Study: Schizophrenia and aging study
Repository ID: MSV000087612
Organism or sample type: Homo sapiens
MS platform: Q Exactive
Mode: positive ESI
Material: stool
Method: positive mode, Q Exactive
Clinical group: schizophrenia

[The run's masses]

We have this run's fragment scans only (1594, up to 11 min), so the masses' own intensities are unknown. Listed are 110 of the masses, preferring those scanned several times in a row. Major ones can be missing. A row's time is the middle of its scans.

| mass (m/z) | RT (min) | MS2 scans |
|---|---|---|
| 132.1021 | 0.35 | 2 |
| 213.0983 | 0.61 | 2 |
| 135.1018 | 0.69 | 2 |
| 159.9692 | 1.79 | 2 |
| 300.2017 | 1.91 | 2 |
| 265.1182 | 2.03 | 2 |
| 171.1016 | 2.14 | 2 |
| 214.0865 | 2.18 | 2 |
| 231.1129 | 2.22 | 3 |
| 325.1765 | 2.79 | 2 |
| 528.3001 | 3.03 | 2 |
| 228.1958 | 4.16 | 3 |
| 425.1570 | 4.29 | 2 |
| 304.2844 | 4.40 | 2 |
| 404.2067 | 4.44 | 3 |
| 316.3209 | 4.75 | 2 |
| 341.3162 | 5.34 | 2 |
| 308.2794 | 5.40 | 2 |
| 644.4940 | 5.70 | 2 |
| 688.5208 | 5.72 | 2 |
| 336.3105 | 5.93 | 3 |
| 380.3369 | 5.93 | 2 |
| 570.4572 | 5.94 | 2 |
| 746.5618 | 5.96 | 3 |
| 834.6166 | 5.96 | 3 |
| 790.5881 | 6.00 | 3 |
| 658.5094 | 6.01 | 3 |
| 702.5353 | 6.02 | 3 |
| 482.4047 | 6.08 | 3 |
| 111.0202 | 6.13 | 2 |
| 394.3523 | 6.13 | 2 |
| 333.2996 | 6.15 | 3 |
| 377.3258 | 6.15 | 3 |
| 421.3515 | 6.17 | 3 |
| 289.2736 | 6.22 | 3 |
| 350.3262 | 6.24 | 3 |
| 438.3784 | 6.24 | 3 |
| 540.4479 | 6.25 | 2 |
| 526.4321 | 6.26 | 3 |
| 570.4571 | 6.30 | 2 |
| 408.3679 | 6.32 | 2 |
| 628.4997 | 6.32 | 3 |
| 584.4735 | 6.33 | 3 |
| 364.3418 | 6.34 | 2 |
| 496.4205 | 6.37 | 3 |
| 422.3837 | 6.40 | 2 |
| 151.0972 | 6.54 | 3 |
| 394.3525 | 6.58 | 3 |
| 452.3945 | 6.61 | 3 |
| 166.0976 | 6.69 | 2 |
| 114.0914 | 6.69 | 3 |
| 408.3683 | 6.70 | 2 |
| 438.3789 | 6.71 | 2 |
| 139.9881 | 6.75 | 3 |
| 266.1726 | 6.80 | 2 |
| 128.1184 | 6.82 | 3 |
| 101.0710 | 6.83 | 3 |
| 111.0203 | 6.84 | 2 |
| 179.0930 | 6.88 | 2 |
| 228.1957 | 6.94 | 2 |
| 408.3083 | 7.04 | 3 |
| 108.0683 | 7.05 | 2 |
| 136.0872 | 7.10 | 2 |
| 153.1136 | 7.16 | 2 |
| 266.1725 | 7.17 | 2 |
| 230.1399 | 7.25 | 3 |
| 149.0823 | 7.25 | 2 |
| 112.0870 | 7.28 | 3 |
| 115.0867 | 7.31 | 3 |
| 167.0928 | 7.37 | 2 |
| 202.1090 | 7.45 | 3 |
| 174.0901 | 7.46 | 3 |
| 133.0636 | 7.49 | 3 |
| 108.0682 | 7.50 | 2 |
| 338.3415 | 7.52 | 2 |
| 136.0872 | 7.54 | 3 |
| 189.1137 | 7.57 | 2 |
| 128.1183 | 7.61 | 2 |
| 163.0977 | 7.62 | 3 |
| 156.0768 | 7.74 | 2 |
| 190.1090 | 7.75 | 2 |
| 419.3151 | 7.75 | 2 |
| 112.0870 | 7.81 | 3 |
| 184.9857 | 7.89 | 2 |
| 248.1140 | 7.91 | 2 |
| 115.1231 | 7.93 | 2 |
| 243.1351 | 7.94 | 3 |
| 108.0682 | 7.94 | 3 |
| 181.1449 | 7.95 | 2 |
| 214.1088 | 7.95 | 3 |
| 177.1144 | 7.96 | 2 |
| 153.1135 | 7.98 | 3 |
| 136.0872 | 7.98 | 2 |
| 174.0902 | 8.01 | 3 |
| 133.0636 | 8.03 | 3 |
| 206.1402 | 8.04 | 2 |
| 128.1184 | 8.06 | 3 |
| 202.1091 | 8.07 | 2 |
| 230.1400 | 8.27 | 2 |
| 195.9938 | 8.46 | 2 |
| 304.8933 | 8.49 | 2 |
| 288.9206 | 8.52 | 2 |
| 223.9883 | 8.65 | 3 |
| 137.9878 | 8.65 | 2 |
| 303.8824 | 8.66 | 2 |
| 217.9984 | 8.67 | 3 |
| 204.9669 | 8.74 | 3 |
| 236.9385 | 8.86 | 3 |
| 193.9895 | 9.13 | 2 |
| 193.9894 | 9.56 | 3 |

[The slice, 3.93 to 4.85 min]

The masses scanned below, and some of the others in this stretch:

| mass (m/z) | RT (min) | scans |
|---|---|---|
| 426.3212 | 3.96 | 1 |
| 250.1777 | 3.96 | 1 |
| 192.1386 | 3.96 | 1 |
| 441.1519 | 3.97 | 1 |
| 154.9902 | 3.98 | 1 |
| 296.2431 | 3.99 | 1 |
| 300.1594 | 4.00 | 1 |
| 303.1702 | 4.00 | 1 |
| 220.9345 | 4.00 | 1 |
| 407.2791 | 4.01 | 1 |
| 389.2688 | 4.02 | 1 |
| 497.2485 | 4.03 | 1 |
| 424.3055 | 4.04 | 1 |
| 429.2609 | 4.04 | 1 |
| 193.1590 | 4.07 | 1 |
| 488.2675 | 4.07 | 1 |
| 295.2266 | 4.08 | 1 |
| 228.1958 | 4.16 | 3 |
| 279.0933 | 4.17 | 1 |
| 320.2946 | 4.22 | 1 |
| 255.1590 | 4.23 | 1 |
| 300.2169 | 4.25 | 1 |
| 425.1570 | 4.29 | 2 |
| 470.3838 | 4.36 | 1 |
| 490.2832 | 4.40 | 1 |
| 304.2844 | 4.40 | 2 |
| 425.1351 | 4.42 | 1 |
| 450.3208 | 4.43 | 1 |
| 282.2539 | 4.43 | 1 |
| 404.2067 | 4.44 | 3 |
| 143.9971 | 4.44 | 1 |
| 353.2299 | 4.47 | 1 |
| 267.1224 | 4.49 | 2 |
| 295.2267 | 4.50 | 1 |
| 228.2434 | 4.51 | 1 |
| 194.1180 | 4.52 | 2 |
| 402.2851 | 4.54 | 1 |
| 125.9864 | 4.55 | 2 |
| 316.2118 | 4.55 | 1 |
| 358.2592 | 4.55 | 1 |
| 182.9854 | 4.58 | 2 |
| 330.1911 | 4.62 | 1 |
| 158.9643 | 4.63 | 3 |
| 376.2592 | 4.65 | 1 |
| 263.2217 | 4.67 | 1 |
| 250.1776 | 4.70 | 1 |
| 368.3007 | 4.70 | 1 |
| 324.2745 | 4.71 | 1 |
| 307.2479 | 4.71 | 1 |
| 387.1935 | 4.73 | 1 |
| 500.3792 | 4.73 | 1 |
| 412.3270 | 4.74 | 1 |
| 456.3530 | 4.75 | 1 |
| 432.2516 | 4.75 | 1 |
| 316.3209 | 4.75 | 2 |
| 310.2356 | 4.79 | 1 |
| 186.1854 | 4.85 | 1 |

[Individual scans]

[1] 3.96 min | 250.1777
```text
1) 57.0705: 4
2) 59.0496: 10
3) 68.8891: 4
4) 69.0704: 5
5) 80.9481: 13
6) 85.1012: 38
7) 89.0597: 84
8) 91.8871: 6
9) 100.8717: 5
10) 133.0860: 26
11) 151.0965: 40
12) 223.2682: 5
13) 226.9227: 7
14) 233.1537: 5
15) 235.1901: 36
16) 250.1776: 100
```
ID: Ion C13H25NNaO2+, likely [M+Na]+ of C13H25NO2; structure open. Another ion of the same compound would help confirm this. Confidence 0.72.
Annotated peaks:
  57.0705: C4H9+
  59.0496: C3H7O+
  69.0704: C5H9+
  85.1012: C6H13+
  250.1776: C13H25NNaO2+ (precursor)

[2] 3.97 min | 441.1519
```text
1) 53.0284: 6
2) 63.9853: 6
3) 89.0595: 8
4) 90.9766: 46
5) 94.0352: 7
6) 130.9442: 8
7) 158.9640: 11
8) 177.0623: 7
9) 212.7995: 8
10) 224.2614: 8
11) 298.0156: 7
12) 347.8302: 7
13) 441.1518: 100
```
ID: Ion formula probably C22H26NaO8+. This scan alone may not settle the call.

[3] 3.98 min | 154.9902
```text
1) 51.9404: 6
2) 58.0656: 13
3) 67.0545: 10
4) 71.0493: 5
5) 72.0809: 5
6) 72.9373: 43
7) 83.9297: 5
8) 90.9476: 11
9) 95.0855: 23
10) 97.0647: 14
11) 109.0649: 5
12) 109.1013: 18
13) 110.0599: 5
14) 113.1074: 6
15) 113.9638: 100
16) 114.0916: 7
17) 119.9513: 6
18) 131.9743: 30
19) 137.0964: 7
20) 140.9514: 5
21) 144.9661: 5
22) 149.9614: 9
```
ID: Probably not a sample metabolite as such: iron adduct ion, FeC4H7N2O+. Confidence 0.96.

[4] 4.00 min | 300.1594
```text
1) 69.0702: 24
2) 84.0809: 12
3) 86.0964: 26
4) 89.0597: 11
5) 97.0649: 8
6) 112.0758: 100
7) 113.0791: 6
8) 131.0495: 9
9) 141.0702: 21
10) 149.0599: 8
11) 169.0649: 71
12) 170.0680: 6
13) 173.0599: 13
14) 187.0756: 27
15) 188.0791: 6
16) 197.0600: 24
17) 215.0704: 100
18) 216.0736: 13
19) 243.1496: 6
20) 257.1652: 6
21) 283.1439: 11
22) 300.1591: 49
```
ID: [M+H]+ of C18H21NO3; best candidate, uncertain: O=C(C=CC=CC=Cc1ccc(O)c(O)c1)N1CCCCC1. Confidence 0.55.
Annotated peaks:
  69.0702: C5H9+
  84.0809: C5H10N+
  86.0964: C5H12N+
  97.0649: C6H9O+
  112.0758: C6H10NO+
  131.0495: C9H7O+
  141.0702: C11H9+
  149.0599: C9H9O2+
  169.0649: C12H9O+
  173.0599: C11H9O2+
  187.0756: C12H11O2+
  197.0600: C13H9O2+
  215.0704: C13H11O3+ (loss of C5H11N)
  300.1591: C18H22NO3+ (precursor)
Candidates for C18H21NO3 [M+H]+, with the chance of each:
  O=C(C=CC=CC=Cc1ccc(O)c(O)c1)N1CCCCC1, p=0.55
  other, p=0.45

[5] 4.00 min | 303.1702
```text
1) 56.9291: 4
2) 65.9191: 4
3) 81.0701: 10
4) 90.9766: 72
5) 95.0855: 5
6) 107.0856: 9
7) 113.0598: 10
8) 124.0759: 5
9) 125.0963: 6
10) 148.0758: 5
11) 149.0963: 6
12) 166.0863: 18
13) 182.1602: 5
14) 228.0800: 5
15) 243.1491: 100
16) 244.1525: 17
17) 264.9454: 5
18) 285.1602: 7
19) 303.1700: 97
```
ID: Ion C17H23N2O3+, likely [M+H]+ of C17H22N2O3; structure open. Confidence 0.86.
Annotated peaks:
  81.0701: C6H9+
  95.0855: C7H11+
  107.0856: C8H11+
  113.0598: C6H9O2+
  124.0759: C7H10NO+
  125.0963: C8H13O+
  148.0758: C9H10NO+
  149.0963: C10H13O+
  166.0863: C9H12NO2+
  243.1491: C15H19N2O+ (loss of C2H4O2)
  285.1602: C17H21N2O2+ (loss of H2O)
  303.1700: C17H23N2O3+ (precursor)
Candidates for C17H22N2O3 [M+H]+, with the chance of each:
  CCC1=C(C)C(=O)NC1=Cc1[nH]c(C)c(CCC(=O)O)c1C, p=0.28
  other, p=0.72

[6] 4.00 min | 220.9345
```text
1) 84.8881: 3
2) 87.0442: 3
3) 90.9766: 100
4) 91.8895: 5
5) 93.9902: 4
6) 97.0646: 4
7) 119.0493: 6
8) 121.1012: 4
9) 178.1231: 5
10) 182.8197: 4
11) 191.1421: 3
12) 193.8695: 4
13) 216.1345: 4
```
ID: Reads as inorganic or metal-containing ion. Confidence 0.80.

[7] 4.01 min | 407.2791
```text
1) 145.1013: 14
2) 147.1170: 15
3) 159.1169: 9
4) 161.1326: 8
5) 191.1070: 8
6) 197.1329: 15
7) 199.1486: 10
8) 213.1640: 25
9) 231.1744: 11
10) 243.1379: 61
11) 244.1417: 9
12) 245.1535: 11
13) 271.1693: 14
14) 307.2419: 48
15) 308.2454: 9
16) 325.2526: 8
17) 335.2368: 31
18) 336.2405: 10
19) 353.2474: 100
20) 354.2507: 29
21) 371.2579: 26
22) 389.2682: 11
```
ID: C24H38O5, seen as [M+H]+. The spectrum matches 3-alpha-7-beta-12-keto, CC(CCC(=O)O)C1CCC2C3C(O)CC4CC(O)CCC4(C)C3CC(=O)C12C (MSI level 2). (Steroids and steroid derivatives).
Annotated peaks:
  145.1013: C11H13+
  147.1170: C11H15+
  159.1169: C12H15+
  161.1326: C12H17+
  191.1070: C12H15O2+
  197.1329: C15H17+
  199.1486: C15H19+
  213.1640: C16H21+
  231.1744: C16H23O+
  245.1535: C16H21O2+
  307.2419: C23H31+
  325.2526: C23H33O+
  335.2368: C24H31O+
  353.2474: C24H33O2+ (loss of 3 H2O)
  371.2579: C24H35O3+ (loss of 2 H2O)
  389.2682: C24H37O4+ (loss of H2O)

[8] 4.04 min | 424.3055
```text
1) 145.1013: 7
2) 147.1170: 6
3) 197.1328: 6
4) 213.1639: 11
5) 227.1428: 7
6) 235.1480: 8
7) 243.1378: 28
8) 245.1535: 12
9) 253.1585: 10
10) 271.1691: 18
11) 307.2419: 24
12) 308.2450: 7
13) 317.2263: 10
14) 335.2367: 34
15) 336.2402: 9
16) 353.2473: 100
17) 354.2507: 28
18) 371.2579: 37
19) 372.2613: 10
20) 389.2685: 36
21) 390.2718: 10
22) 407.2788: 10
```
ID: Appears at about the same time as scan 7, and the two masses fit one molecule, C24H38O5, as [M+H]+ there and [M+NH4]+ here. Likely 3-alpha-7-beta-12-keto, CC(CCC(=O)O)C1CCC2C3C(O)CC4CC(O)CCC4(C)C3CC(=O)C12C (C24H38O5, [M+NH4]+). Confidence 0.81. Class: Steroids and steroid derivatives.
Annotated peaks:
  145.1013: C11H13+
  147.1170: C11H15+
  197.1328: C15H17+
  213.1639: C16H21+
  227.1428: C16H19O+
  307.2419: C23H31+
  335.2367: C24H31O+
  353.2473: C24H33O2+
  371.2579: C24H35O3+ (loss of 2 H2O + NH3)
  389.2685: C24H37O4+ (loss of H2O + NH3)
  407.2788: C24H39O5+ (loss of NH3)
Candidates for C24H38O5 [M+NH4]+, with the chance of each:
  3-alpha-7-beta-12-keto, CC(CCC(=O)O)C1CCC2C3C(O)CC4CC(O)CCC4(C)C3CC(=O)C12C, p=0.81
  other, p=0.19

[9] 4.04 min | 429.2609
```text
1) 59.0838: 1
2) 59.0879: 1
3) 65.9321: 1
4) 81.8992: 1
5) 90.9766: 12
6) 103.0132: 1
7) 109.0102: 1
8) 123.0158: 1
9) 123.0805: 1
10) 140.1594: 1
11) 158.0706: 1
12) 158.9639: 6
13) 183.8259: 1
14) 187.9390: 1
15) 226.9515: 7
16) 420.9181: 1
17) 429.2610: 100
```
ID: Comes out with scan 7, and together they fit one molecule, C24H38O5, as [M+H]+ there and [M+Na]+ here. The ion is then C24H38NaO5+.

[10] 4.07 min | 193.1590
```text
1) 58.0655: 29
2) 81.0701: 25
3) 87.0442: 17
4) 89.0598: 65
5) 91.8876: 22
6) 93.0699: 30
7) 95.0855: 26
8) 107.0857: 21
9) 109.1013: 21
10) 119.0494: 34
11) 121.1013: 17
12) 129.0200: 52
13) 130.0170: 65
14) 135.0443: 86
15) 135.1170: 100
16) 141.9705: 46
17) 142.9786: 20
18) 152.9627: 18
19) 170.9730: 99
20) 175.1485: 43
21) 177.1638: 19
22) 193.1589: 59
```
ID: Ion formula probably C13H21O+. Some main peaks are unassigned, so the spectrum may be mixed.

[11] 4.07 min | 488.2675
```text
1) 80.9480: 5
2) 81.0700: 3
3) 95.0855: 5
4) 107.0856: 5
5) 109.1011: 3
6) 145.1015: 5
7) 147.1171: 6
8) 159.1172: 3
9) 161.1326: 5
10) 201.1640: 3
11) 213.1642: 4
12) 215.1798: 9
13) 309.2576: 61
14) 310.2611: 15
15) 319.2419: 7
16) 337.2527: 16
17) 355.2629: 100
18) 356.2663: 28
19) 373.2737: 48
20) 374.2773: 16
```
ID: Ion C24H42NO7S+, likely [M+NH4]+ of C24H38O7S; structure open.

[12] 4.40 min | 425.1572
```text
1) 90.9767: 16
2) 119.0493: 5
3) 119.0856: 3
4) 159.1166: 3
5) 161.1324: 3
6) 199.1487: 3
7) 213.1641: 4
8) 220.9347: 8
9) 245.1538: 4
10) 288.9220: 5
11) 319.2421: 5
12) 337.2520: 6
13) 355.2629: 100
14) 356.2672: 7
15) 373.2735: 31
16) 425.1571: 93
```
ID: Ion formula probably C22H26NaO7+. This scan alone may not settle the call. Some main peaks are unassigned, so the spectrum may be mixed.

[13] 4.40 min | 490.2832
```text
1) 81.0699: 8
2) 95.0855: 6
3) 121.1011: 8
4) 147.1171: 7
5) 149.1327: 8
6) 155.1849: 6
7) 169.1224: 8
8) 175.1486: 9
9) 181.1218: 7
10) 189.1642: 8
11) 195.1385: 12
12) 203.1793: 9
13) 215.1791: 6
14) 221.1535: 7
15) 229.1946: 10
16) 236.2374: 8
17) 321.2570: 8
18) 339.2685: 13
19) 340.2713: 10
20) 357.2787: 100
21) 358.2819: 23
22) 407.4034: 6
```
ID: The ion is C24H44NO7S+.

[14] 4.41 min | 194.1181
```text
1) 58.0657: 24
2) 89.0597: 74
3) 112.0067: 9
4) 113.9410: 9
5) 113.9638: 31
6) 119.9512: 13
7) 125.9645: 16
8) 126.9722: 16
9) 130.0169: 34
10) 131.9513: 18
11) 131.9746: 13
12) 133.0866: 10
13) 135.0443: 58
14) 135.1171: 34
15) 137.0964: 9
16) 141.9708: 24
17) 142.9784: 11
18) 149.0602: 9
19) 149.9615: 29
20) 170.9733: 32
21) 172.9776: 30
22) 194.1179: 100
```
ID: Ion formula probably C11H16NO2+. Possibly formed in the source.

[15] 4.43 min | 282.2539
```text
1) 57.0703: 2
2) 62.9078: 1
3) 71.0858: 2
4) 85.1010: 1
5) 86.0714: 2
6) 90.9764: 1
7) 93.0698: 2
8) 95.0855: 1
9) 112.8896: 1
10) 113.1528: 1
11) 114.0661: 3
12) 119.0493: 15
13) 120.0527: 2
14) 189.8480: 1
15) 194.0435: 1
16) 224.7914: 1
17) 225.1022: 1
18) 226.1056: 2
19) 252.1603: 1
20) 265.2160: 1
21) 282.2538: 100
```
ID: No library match. Ranked ion formulas (unconfirmed): C16H32N3O+, score 0.29. By mass alone: 114.0661 C4H8N3O+, 95.0855 C7H11+, 93.0698 C7H9+, 86.0714 C3H8N3+, 85.1010 C6H13+, 71.0858 C5H11+, 57.0703 C4H9+.

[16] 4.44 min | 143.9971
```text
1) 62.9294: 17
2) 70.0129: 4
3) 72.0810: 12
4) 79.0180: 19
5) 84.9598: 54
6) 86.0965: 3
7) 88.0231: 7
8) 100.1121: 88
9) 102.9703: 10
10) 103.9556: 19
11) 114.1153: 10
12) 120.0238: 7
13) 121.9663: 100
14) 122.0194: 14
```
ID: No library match. Formula: undetermined. By mass alone: 79.0180 C5H3O+.

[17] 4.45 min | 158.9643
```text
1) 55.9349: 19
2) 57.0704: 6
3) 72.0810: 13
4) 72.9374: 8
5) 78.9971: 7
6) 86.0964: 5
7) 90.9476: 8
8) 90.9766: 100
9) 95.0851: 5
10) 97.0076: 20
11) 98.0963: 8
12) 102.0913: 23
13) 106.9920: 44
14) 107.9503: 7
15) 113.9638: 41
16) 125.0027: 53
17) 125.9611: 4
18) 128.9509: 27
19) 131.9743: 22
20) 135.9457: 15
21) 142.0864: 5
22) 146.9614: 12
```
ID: Reads as salt cluster ion. This scan alone may not settle the call. Confidence 0.78.

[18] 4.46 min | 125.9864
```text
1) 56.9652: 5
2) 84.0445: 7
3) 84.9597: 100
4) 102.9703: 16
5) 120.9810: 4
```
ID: Probably not a sample metabolite as such: calcium adduct ion, CaC3H4NO2+. Confidence 0.65.

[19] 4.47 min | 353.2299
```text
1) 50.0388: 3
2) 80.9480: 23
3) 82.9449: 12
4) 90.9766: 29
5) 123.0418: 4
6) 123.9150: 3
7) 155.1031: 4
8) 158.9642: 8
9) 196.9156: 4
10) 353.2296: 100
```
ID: Ion formula probably C18H34NaO5+. This scan alone may not settle the call.

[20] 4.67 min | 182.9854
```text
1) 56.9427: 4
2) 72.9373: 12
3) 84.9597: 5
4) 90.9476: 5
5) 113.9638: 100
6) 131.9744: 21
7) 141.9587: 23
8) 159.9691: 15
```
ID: Reads as inorganic or metal-containing ion. Confidence 0.80.

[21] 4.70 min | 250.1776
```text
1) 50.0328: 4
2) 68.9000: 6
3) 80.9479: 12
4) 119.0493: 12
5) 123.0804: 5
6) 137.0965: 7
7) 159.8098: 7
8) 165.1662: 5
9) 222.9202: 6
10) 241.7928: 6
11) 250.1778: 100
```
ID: The ion is C13H25NNaO2+. Another ion of the same compound would help confirm this.

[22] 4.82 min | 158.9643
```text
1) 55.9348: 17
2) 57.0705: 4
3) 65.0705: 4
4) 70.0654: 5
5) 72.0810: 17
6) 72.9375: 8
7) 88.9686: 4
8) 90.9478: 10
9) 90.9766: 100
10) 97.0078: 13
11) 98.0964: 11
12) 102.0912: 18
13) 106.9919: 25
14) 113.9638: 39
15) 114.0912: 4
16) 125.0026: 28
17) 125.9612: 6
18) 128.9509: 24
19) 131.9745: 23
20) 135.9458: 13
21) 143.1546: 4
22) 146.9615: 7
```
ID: Reads as salt cluster ion. This scan alone may not settle the call. Confidence 0.78.

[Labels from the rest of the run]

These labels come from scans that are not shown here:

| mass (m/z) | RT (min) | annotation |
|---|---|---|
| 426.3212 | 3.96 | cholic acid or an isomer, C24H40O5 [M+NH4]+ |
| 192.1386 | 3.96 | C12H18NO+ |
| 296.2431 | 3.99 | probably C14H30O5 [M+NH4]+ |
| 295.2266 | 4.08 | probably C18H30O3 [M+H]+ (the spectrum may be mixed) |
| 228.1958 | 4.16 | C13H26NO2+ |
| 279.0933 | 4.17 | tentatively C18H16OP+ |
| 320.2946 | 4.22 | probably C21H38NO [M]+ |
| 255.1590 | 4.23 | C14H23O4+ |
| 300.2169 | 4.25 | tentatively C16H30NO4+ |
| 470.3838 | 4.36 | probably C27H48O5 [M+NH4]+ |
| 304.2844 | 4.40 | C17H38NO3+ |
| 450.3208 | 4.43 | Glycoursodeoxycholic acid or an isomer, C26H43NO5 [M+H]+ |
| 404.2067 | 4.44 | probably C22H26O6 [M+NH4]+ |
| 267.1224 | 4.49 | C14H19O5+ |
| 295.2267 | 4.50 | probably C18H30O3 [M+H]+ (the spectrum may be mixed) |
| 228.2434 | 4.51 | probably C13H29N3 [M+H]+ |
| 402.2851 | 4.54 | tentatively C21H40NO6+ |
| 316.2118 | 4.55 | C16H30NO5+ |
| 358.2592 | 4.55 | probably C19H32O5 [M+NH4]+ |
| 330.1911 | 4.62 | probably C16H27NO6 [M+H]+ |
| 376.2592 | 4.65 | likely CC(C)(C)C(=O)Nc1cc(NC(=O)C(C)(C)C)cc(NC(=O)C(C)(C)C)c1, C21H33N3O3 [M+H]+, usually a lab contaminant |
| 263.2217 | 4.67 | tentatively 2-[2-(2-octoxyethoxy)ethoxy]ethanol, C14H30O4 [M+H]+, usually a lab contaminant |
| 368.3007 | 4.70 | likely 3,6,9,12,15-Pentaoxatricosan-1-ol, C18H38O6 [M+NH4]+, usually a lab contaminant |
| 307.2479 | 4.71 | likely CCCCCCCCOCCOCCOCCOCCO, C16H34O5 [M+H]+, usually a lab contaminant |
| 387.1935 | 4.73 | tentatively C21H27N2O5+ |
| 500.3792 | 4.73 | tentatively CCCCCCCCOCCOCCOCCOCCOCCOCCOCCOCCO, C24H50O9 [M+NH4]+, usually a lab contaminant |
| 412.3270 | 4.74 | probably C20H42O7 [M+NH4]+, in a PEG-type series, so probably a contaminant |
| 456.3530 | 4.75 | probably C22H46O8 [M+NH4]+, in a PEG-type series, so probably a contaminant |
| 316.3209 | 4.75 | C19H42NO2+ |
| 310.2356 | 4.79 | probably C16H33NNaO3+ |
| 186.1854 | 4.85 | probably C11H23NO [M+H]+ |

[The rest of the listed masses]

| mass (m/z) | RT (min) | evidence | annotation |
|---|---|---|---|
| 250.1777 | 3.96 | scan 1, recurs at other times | probably C13H25NO2 [M+Na]+ (perhaps background, or a peak's tail) |
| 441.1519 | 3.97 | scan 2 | tentatively C22H26NaO8+ |
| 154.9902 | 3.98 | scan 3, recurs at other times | probably an iron adduct ion (perhaps background, or a peak's tail) |
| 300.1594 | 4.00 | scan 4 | tentatively O=C(C=CC=CC=Cc1ccc(O)c(O)c1)N1CCCCC1, C18H21NO3 [M+H]+ |
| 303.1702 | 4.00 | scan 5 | probably C17H22N2O3 [M+H]+ |
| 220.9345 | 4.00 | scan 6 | probably an inorganic or metal-containing ion |
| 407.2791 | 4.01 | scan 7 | putatively 3-alpha-7-beta-12-keto, C24H38O5 [M+H]+ |
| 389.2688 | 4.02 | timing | probably [M+H-H2O]+ of the molecule that gives 407.2791 (putatively 3-alpha-7-beta-12-keto) |
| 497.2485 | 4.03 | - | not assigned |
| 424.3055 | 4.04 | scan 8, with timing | probably [M+NH4]+ of the molecule that gives 407.2791 (putatively 3-alpha-7-beta-12-keto) |
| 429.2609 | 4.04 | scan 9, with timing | probably [M+Na]+ of the molecule that gives 407.2791 (putatively 3-alpha-7-beta-12-keto) |
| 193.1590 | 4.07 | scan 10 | tentatively C13H21O+ (the spectrum may be mixed) |
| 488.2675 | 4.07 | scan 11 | probably C24H38O7S [M+NH4]+ |
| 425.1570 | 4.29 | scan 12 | tentatively C22H26NaO7+ (the spectrum may be mixed) |
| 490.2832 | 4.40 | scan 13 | probably C24H44NO7S+ |
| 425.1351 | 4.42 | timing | probably [M+K]+ of the molecule that gives 404.2067 (C22H26O6) |
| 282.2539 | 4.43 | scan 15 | not assigned |
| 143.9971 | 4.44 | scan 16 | not assigned |
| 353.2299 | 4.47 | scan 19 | tentatively C18H34NaO5+ |
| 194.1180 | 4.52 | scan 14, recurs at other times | tentatively C11H16NO2+ (perhaps background, or a peak's tail) |
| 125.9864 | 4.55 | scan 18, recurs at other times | probably a calcium adduct ion (perhaps background, or a peak's tail) |
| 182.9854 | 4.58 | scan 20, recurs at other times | probably an inorganic or metal-containing ion (perhaps background, or a peak's tail) |
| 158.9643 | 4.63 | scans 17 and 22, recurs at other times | probably a salt cluster ion (perhaps background, or a peak's tail) |
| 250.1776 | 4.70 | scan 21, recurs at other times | probably C13H25NNaO2+ (perhaps background, or a peak's tail) |
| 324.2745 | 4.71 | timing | probably [M+NH4]+ of the molecule that gives 307.2479 (likely CCCCCCCCOCCOCCOCCOCCO), usually a lab contaminant |
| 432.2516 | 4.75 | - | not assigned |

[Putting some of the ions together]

- At 4.01 min, 4 masses probably come from one molecule, putatively 3-alpha-7-beta-12-keto (C24H38O5): 407.2791 [M+H]+, 429.2609 [M+Na]+, 424.3055 [M+NH4]+ and 389.2688 [M+H-H2O]+.
- At 4.44 min, 2 masses probably come from one molecule, C22H26O6: 404.2067 [M+NH4]+ and 425.1351 [M+K]+.
- At 4.71 min, 2 masses probably come from one molecule, likely CCCCCCCCOCCOCCOCCOCCO (C16H34O5), usually a lab contaminant: 307.2479 [M+H]+ and 324.2745 [M+NH4]+.